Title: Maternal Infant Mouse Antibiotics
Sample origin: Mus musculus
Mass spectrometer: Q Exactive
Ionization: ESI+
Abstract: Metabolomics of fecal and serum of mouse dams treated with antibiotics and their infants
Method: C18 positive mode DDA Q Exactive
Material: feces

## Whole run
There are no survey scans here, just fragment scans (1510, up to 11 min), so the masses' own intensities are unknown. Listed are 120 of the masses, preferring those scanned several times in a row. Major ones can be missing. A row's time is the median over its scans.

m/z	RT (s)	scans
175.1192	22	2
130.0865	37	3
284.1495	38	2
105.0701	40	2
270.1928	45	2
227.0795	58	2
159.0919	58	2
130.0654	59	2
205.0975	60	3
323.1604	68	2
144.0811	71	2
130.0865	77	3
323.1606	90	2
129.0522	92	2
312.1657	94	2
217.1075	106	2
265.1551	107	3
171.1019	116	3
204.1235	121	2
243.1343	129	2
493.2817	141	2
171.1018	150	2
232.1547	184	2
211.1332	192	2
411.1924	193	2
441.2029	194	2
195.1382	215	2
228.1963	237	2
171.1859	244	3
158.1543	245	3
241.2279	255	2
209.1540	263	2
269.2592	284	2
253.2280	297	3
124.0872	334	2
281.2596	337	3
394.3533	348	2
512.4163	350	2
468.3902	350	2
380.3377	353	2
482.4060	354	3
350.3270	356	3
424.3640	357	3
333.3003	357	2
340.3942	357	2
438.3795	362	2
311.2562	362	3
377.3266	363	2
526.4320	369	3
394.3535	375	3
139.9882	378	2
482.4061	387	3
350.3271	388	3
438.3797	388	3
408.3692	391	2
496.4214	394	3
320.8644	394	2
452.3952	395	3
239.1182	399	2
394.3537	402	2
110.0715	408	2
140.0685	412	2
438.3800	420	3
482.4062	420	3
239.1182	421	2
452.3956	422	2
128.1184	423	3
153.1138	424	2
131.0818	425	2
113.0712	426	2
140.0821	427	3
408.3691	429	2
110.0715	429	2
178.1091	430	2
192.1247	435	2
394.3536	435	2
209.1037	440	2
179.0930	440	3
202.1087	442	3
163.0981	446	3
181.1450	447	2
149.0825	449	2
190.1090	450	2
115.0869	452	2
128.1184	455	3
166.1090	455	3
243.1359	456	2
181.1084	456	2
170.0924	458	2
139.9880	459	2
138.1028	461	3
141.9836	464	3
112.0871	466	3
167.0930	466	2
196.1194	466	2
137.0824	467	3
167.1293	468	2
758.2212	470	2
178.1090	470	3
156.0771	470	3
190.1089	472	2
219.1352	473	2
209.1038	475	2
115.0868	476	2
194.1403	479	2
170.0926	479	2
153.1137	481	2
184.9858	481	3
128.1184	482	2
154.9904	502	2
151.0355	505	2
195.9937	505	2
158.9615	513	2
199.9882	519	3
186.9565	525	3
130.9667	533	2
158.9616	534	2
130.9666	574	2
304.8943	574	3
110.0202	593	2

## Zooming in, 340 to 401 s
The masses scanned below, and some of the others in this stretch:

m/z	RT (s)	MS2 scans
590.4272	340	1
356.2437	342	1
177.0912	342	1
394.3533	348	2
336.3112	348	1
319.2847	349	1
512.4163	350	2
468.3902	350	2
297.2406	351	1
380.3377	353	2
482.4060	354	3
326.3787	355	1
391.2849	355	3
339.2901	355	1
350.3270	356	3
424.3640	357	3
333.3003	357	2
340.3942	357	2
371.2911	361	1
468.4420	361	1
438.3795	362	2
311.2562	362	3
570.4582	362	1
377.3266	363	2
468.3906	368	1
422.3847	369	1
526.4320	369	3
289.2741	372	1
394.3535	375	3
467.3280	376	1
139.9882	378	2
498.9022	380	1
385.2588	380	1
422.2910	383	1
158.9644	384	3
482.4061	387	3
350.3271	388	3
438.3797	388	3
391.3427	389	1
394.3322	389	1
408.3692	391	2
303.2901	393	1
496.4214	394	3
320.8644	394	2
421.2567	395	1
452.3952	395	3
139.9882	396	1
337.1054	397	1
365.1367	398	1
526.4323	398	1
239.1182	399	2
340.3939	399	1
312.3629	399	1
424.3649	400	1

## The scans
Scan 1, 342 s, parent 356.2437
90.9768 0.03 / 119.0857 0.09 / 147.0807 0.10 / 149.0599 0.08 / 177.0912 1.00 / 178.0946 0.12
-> [M+NH4]+ of C19H30O5: Piperonyl butoxide, CCCCOCCOCCOCc1cc2c(cc1CCC)OCO2. Estimated probability 0.92. Likely class: Benzodioxoles.
Possible structures for C19H30O5 [M+NH4]+ (probability): Piperonyl butoxide, CCCCOCCOCCOCc1cc2c(cc1CCC)OCO2 92%; something else 8%
Annotated peaks: 119.0857 = C9H11+; 147.0807 = C10H11O+; 149.0599 = C9H9O2+; 177.0912 = C11H13O2+ (piece *Cc1cc2c(cc1CCC)OCO2)

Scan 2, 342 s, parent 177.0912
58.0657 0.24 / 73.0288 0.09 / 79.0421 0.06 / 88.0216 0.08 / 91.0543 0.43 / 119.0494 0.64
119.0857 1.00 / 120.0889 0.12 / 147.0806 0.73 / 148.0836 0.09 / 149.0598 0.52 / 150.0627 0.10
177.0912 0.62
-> Composition C11H13O2+; not identified further. Estimated probability 1.00. Likely class: Benzodioxoles.
Annotated peaks: 73.0288 = C3H5O2+; 91.0543 = C7H7+ loss of C4H6O2; 119.0494 = C8H7O+ loss of C3H6O; 119.0857 = C9H11+ loss of C2H2O2; 147.0806 = C10H11O+ loss of CH2O; 149.0598 = C9H9O2+ loss of C2H4; 177.0912 = C11H13O2+ (precursor)

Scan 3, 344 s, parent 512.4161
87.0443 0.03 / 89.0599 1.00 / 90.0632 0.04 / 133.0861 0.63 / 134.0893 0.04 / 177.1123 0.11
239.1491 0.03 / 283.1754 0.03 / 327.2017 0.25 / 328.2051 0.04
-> Ion C26H58NO8+, likely [M+NH4]+ of C26H54O8; structure open. Estimated probability 0.96. Likely class: Organooxygen compounds.
Annotated peaks: 89.0599 = C4H9O2+; 133.0861 = C6H13O3+; 177.1123 = C8H17O4+; 327.2017 = C14H31O8+

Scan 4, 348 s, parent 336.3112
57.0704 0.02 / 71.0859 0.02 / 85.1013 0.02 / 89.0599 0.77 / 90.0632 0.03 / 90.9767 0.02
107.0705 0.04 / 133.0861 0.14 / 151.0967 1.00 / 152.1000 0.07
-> [M+NH4]+ of C18H38O4; probably Triethylene Glycol Monododecyl Ether, CCCCCCCCCCCCOCCOCCOCCO or a near isomer. Estimated probability 0.78. Likely class: Organooxygen compounds.
Annotated peaks: 151.0967 = C6H15O4+

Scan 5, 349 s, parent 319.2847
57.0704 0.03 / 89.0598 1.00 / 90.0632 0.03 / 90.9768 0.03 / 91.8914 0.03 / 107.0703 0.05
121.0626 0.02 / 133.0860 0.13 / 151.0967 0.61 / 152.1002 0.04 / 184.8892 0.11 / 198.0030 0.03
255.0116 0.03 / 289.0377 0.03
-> Elutes with scan 4, and together they fit one molecule, C18H38O4, as [M+NH4]+ there and [M+H]+ here. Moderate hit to Triethylene Glycol Monododecyl Ether, CCCCCCCCCCCCOCCOCCOCCO; C18H38O4 as [M+H]+. The formula is firmer than the structure. Branching and double-bond position are not determined by this spectrum.
Annotated peaks: 57.0704 = C4H9+; 107.0703 = C4H11O3+; 151.0967 = C6H15O4+

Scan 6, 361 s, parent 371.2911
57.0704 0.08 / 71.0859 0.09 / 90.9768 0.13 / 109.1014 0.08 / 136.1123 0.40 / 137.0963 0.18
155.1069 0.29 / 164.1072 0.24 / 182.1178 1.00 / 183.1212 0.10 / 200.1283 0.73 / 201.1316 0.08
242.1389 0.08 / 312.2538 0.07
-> Ion C20H39N2O4+, likely [M+NH4]+ of C20H35NO4; structure open. Estimated probability 0.99. Likely class: Fatty Acyls.
Annotated peaks: 57.0704 = C4H9+; 71.0859 = C5H11+; 109.1014 = C8H13+; 136.1123 = C9H14N+; 137.0963 = C9H13O+; 155.1069 = C9H15O2+; 164.1072 = C10H14NO+; 182.1178 = C10H16NO2+; 200.1283 = C10H18NO3+; 242.1389 = C12H20NO4+; 312.2538 = C18H34NO3+ loss of C2H5NO

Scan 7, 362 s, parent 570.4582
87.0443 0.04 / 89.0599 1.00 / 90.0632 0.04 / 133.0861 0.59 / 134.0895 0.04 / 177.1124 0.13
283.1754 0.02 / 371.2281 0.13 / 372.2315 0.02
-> Ion C29H64NO9+, likely [M+NH4]+ of C29H60O9; structure open. Estimated probability 0.96.
Possible structures for C29H60O9 [M+NH4]+ (probability): CCCCCCCCCCCC(C)OCCOCCOCCOCCOCCOCCOCCOCCO 26%; CCCCCCCCCCCCCOCCOCCOCCOCCOCCOCCOCCOCCO 14%; CCCCCCCCCCC(CC)OCCOCCOCCOCCOCCOCCOCCOCCO (in silico) 4%; CCCCCCC(CCCCCC)OCCOCCOCCOCCOCCOCCOCCOCCO (in silico) 3%; something else 53%
Annotated peaks: 87.0443 = C4H7O2+; 89.0599 = C4H9O2+; 133.0861 = C6H13O3+; 177.1124 = C8H17O4+; 371.2281 = C16H35O9+

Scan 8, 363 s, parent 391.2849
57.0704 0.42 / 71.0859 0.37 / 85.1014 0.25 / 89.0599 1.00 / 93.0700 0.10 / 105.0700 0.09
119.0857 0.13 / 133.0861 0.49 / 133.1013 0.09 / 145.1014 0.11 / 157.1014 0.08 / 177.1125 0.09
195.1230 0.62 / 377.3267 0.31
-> Composition C24H39O4+; not identified further. Estimated probability 0.99.
Annotated peaks: 57.0704 = C4H9+; 71.0859 = C5H11+; 85.1014 = C6H13+; 93.0700 = C7H9+; 105.0700 = C8H9+; 119.0857 = C9H11+; 133.1013 = C10H13+; 145.1014 = C11H13+; 157.1014 = C12H13+

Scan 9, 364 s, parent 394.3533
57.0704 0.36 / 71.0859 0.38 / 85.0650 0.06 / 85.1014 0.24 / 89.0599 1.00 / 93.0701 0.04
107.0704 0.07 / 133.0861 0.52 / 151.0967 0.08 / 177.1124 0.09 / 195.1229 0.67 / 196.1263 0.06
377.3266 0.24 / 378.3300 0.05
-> Ion C21H48NO5+, likely [M+NH4]+ of C21H44O5; structure open. Estimated probability 0.99. Likely class: Organooxygen compounds.
Annotated peaks: 57.0704 = C4H9+; 71.0859 = C5H11+; 85.0650 = C5H9O+; 85.1014 = C6H13+; 107.0704 = C4H11O3+; 151.0967 = C6H15O4+; 195.1229 = C8H19O5+; 377.3266 = C21H45O5+ loss of NH3

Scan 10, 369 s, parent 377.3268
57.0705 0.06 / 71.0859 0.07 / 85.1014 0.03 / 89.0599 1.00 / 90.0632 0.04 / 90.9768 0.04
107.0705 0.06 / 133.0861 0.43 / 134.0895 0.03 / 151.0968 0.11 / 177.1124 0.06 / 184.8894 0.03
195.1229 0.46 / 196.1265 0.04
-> Ion C21H45O5+, likely [M+H]+ of C21H44O5; structure open. Estimated probability 0.99.
Possible structures for C21H44O5 [M+H]+ (probability): 2-[2-[2-(2-tridecoxyethoxy)ethoxy]ethoxy]ethanol, CCCCCCCCCCCCCOCCOCCOCCOCCO 46%; 2-[2-[2-[2-(11-methyldodecoxy)ethoxy]ethoxy]ethoxy]ethanol, CC(C)CCCCCCCCCCOCCOCCOCCOCCO 3%; something else 51%
Annotated peaks: 57.0705 = C4H9+; 71.0859 = C5H11+; 107.0705 = C4H11O3+; 151.0968 = C6H15O4+; 195.1229 = C8H19O5+

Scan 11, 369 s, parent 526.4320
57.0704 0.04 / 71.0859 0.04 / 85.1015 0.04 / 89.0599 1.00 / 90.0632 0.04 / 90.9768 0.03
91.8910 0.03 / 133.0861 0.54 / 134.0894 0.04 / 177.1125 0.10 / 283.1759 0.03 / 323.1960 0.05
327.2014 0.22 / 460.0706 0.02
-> Ion C27H60NO8+, likely [M+NH4]+ of C27H56O8; structure open. Estimated probability 0.96. Likely class: Organooxygen compounds.
Possible structures for C27H56O8 [M+NH4]+ (probability): CCCCCCCCCCCCCOCCOCCOCCOCCOCCOCCOCCO 19%; CCCCCCCCCCCC(C)OCCOCCOCCOCCOCCOCCOCCO (in silico) 10%; something else 71%
Annotated peaks: 57.0704 = C4H9+; 85.1015 = C6H13+; 327.2014 = C14H31O8+

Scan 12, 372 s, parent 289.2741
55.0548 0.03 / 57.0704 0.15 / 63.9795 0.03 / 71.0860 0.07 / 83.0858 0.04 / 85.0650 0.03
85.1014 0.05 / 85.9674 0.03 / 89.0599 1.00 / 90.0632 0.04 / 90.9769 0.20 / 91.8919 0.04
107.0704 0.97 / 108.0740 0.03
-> Ion C17H37O3+, likely [M+H]+ of C17H36O3; structure open. Estimated probability 0.96.
Possible structures for C17H36O3 [M+H]+ (probability): 2-(2-tridecoxyethoxy)ethanol, CCCCCCCCCCCCCOCCOCCO 41%; 2-[2-(11-methyldodecoxy)ethoxy]ethanol, CC(C)CCCCCCCCCCOCCOCCO 4%; something else 55%
Annotated peaks: 57.0704 = C4H9+; 71.0860 = C5H11+; 83.0858 = C6H11+; 85.1014 = C6H13+; 107.0704 = C4H11O3+

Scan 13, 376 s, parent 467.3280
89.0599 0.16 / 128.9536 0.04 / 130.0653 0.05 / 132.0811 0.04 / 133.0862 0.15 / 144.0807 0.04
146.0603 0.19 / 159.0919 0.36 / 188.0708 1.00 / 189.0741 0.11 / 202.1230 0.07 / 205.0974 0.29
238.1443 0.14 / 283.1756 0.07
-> Level 3: C29H42N2O3 | [M+H]+ | FA 18:2 amide of tryptophan or isomer. The chain is known only by its carbons and double bonds. Compound class: N-acyl amide.
Annotated peaks: 130.0653 = C9H8N+; 132.0811 = C9H10N+; 144.0807 = C10H10N+; 146.0603 = C9H8NO+; 159.0919 = C10H11N2+; 188.0708 = C11H10NO2+; 205.0974 = C11H13N2O2+

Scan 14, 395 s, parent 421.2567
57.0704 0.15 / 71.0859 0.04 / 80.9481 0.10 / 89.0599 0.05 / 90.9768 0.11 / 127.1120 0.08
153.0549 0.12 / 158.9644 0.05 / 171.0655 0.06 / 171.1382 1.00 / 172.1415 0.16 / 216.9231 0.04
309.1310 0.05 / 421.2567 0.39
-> Ion C22H38NaO6+, likely [M+Na]+ of C22H38O6; structure open. This scan alone may not settle the call. Estimated probability 0.72.
Annotated peaks: 57.0704 = C4H9+; 127.1120 = C8H15O+; 153.0549 = C8H9O3+; 171.0655 = C8H11O4+; 171.1382 = C10H19O2+; 309.1310 = C14H22NaO6+; 421.2567 = C22H38NaO6+ (precursor)

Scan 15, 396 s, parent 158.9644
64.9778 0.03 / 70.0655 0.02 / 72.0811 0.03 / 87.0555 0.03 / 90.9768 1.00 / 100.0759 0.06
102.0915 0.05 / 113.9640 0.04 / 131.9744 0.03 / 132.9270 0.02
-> Likely salt cluster ion. Estimated probability 0.80.

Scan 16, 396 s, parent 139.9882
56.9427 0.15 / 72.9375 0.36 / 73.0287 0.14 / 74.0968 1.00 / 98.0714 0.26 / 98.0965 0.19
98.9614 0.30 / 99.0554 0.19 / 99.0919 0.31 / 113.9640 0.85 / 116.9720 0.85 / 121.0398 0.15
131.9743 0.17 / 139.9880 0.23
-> Likely inorganic or metal-containing ion. Estimated probability 0.80.

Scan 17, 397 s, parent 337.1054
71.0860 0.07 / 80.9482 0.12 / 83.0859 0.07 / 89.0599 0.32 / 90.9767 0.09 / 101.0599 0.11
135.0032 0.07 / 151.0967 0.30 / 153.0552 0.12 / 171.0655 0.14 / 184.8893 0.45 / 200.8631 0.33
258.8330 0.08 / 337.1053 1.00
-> Best ion formula, uncertain: C18H18NaO5+. This scan alone may not settle the call.

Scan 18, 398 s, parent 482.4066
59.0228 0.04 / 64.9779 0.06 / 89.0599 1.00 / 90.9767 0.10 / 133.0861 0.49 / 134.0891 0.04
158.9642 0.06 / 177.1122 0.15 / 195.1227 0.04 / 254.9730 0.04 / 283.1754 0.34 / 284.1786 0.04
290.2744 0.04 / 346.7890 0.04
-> Ion C25H56NO7+, likely [M+NH4]+ of C25H52O7; structure open. Estimated probability 0.86.
Possible structures for C25H52O7 [M+NH4]+ (probability): CCCCCCCCCCCCCOCCOCCOCCOCCOCCOCCO 27%; CCCCCCCCCCCC(C)OCCOCCOCCOCCOCCOCCO (in silico) 8%; something else 65%
Annotated peaks: 195.1227 = C8H19O5+; 283.1754 = C12H27O7+

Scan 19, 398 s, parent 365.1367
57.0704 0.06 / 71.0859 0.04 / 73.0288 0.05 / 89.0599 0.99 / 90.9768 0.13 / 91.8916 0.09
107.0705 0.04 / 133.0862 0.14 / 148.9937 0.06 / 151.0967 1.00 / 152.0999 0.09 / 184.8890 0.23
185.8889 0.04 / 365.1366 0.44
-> [M+Na]+ of C20H22O5; best candidate, uncertain: Di(propylene glycol) dibenzoate, CC(COCC(C)OC(=O)c1ccccc1)OC(=O)c1ccccc1. Estimated probability 0.57. Likely class: Benzene and substituted derivatives. This ion alone may not settle the call.
Annotated peaks: 57.0704 = C4H9+; 71.0859 = C5H11+; 73.0288 = C3H5O2+; 107.0705 = C4H11O3+; 151.0967 = C6H15O4+; 365.1366 = C20H22NaO5+ (precursor)

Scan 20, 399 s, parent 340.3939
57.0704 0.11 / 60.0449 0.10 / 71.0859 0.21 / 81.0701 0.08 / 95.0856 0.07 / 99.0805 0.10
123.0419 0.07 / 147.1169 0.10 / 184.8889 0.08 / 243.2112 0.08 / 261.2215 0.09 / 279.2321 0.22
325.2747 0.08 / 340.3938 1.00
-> Best ion formula, uncertain: C23H50N+. This scan alone may not settle the call.

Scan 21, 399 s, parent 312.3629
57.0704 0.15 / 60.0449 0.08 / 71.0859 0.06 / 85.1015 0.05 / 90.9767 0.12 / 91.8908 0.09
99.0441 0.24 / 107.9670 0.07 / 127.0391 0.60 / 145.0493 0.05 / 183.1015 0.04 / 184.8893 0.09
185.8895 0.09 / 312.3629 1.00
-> Low-mass fragments fit 99.0441 C5H7O2+, 85.1015 C6H13+, 71.0859 C5H11+, 60.0449 C2H6NO+, 57.0704 C4H9+.

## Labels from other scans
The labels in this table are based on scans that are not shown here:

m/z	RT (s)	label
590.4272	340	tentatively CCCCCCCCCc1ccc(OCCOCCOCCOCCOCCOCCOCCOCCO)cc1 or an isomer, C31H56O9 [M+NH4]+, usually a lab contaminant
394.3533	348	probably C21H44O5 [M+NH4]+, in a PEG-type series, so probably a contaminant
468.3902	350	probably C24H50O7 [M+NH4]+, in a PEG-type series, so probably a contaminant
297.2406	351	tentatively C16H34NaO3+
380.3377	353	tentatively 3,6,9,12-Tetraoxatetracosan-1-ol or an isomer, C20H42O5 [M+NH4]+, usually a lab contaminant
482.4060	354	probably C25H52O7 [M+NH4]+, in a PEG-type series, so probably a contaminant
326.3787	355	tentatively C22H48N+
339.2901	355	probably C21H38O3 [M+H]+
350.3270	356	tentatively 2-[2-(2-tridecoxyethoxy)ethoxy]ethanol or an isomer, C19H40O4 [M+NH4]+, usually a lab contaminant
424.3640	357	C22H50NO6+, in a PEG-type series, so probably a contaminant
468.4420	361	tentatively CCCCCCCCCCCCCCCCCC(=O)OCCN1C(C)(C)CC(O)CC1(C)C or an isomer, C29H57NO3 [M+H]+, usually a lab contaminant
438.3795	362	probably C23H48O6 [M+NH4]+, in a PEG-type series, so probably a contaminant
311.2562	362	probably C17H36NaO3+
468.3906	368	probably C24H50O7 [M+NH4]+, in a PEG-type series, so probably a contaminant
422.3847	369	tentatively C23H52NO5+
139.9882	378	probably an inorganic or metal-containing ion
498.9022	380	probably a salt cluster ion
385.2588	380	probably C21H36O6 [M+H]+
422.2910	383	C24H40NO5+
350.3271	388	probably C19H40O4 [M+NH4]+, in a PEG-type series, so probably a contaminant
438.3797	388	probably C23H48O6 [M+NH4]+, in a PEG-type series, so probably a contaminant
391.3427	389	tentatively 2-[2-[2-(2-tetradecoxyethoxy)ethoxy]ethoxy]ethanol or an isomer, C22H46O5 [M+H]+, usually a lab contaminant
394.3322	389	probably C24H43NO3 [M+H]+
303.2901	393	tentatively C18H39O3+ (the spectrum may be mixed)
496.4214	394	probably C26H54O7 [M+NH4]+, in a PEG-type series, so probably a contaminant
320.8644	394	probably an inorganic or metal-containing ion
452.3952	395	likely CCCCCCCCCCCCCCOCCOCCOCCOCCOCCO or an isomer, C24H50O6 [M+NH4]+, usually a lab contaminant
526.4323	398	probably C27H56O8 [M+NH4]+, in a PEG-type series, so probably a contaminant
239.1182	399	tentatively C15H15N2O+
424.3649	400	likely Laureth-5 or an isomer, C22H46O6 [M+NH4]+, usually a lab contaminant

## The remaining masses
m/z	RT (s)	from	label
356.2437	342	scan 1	Piperonyl butoxide, C19H30O5 [M+NH4]+
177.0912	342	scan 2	C11H13O2+
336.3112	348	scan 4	likely Triethylene Glycol Monododecyl Ether or an isomer, C18H38O4 [M+NH4]+, usually a lab contaminant
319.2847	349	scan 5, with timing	probably [M+H]+ of the molecule that gives 336.3112 (likely Triethylene Glycol Monododecyl Ether or an isomer), usually a lab contaminant
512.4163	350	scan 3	probably C26H54O8 [M+NH4]+, in a PEG-type series, so probably a contaminant
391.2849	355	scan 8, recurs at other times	C24H39O4+ (perhaps background, or a peak's tail)
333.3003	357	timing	probably [M+H]+ of the molecule that gives 350.3270 (tentatively 2-[2-(2-tridecoxyethoxy)ethoxy]ethanol or an isomer), usually a lab contaminant
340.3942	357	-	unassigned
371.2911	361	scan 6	probably C20H35NO4 [M+NH4]+
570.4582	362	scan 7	probably C29H60O9 [M+NH4]+, in a PEG-type series, so probably a contaminant
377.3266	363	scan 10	probably C21H44O5 [M+H]+
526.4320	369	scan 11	probably C27H56O8 [M+NH4]+, in a PEG-type series, so probably a contaminant
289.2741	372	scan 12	probably C17H36O3 [M+H]+
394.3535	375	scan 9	probably C21H44O5 [M+NH4]+, in a PEG-type series, so probably a contaminant
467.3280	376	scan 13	tentatively FA 18:2 amide of tryptophan or an isomer, C29H42N2O3 [M+H]+
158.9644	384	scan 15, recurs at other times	probably a salt cluster ion (perhaps background, or a peak's tail)
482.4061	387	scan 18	probably C25H52O7 [M+NH4]+, in a PEG-type series, so probably a contaminant
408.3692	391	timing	probably [M+NH4]+ of the molecule that gives 391.3427 (C22H46O5), usually a lab contaminant
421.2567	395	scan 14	probably C22H38O6 [M+Na]+
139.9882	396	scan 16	probably an inorganic or metal-containing ion
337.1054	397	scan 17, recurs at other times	tentatively C18H18NaO5+ (perhaps background, or a peak's tail)
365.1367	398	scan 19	tentatively Di(propylene glycol) dibenzoate, C20H22O5 [M+Na]+, usually a lab contaminant
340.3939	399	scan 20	tentatively C23H50N+
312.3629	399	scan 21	unassigned

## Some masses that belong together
- At 348 s, 2 masses probably come from one molecule, likely Triethylene Glycol Monododecyl Ether or an isomer (C18H38O4), usually a lab contaminant: 336.3112 [M+NH4]+ and 319.2847 [M+H]+.
- At 356 s, 2 masses probably come from one molecule, tentatively 2-[2-(2-tridecoxyethoxy)ethoxy]ethanol or an isomer (C19H40O4), usually a lab contaminant: 350.3270 [M+NH4]+ and 333.3003 [M+H]+.
- At 389 s, 2 masses probably come from one molecule, tentatively 2-[2-[2-(2-tetradecoxyethoxy)ethoxy]ethoxy]ethanol or an isomer (C22H46O5), usually a lab contaminant: 391.3427 [M+H]+ and 408.3692 [M+NH4]+.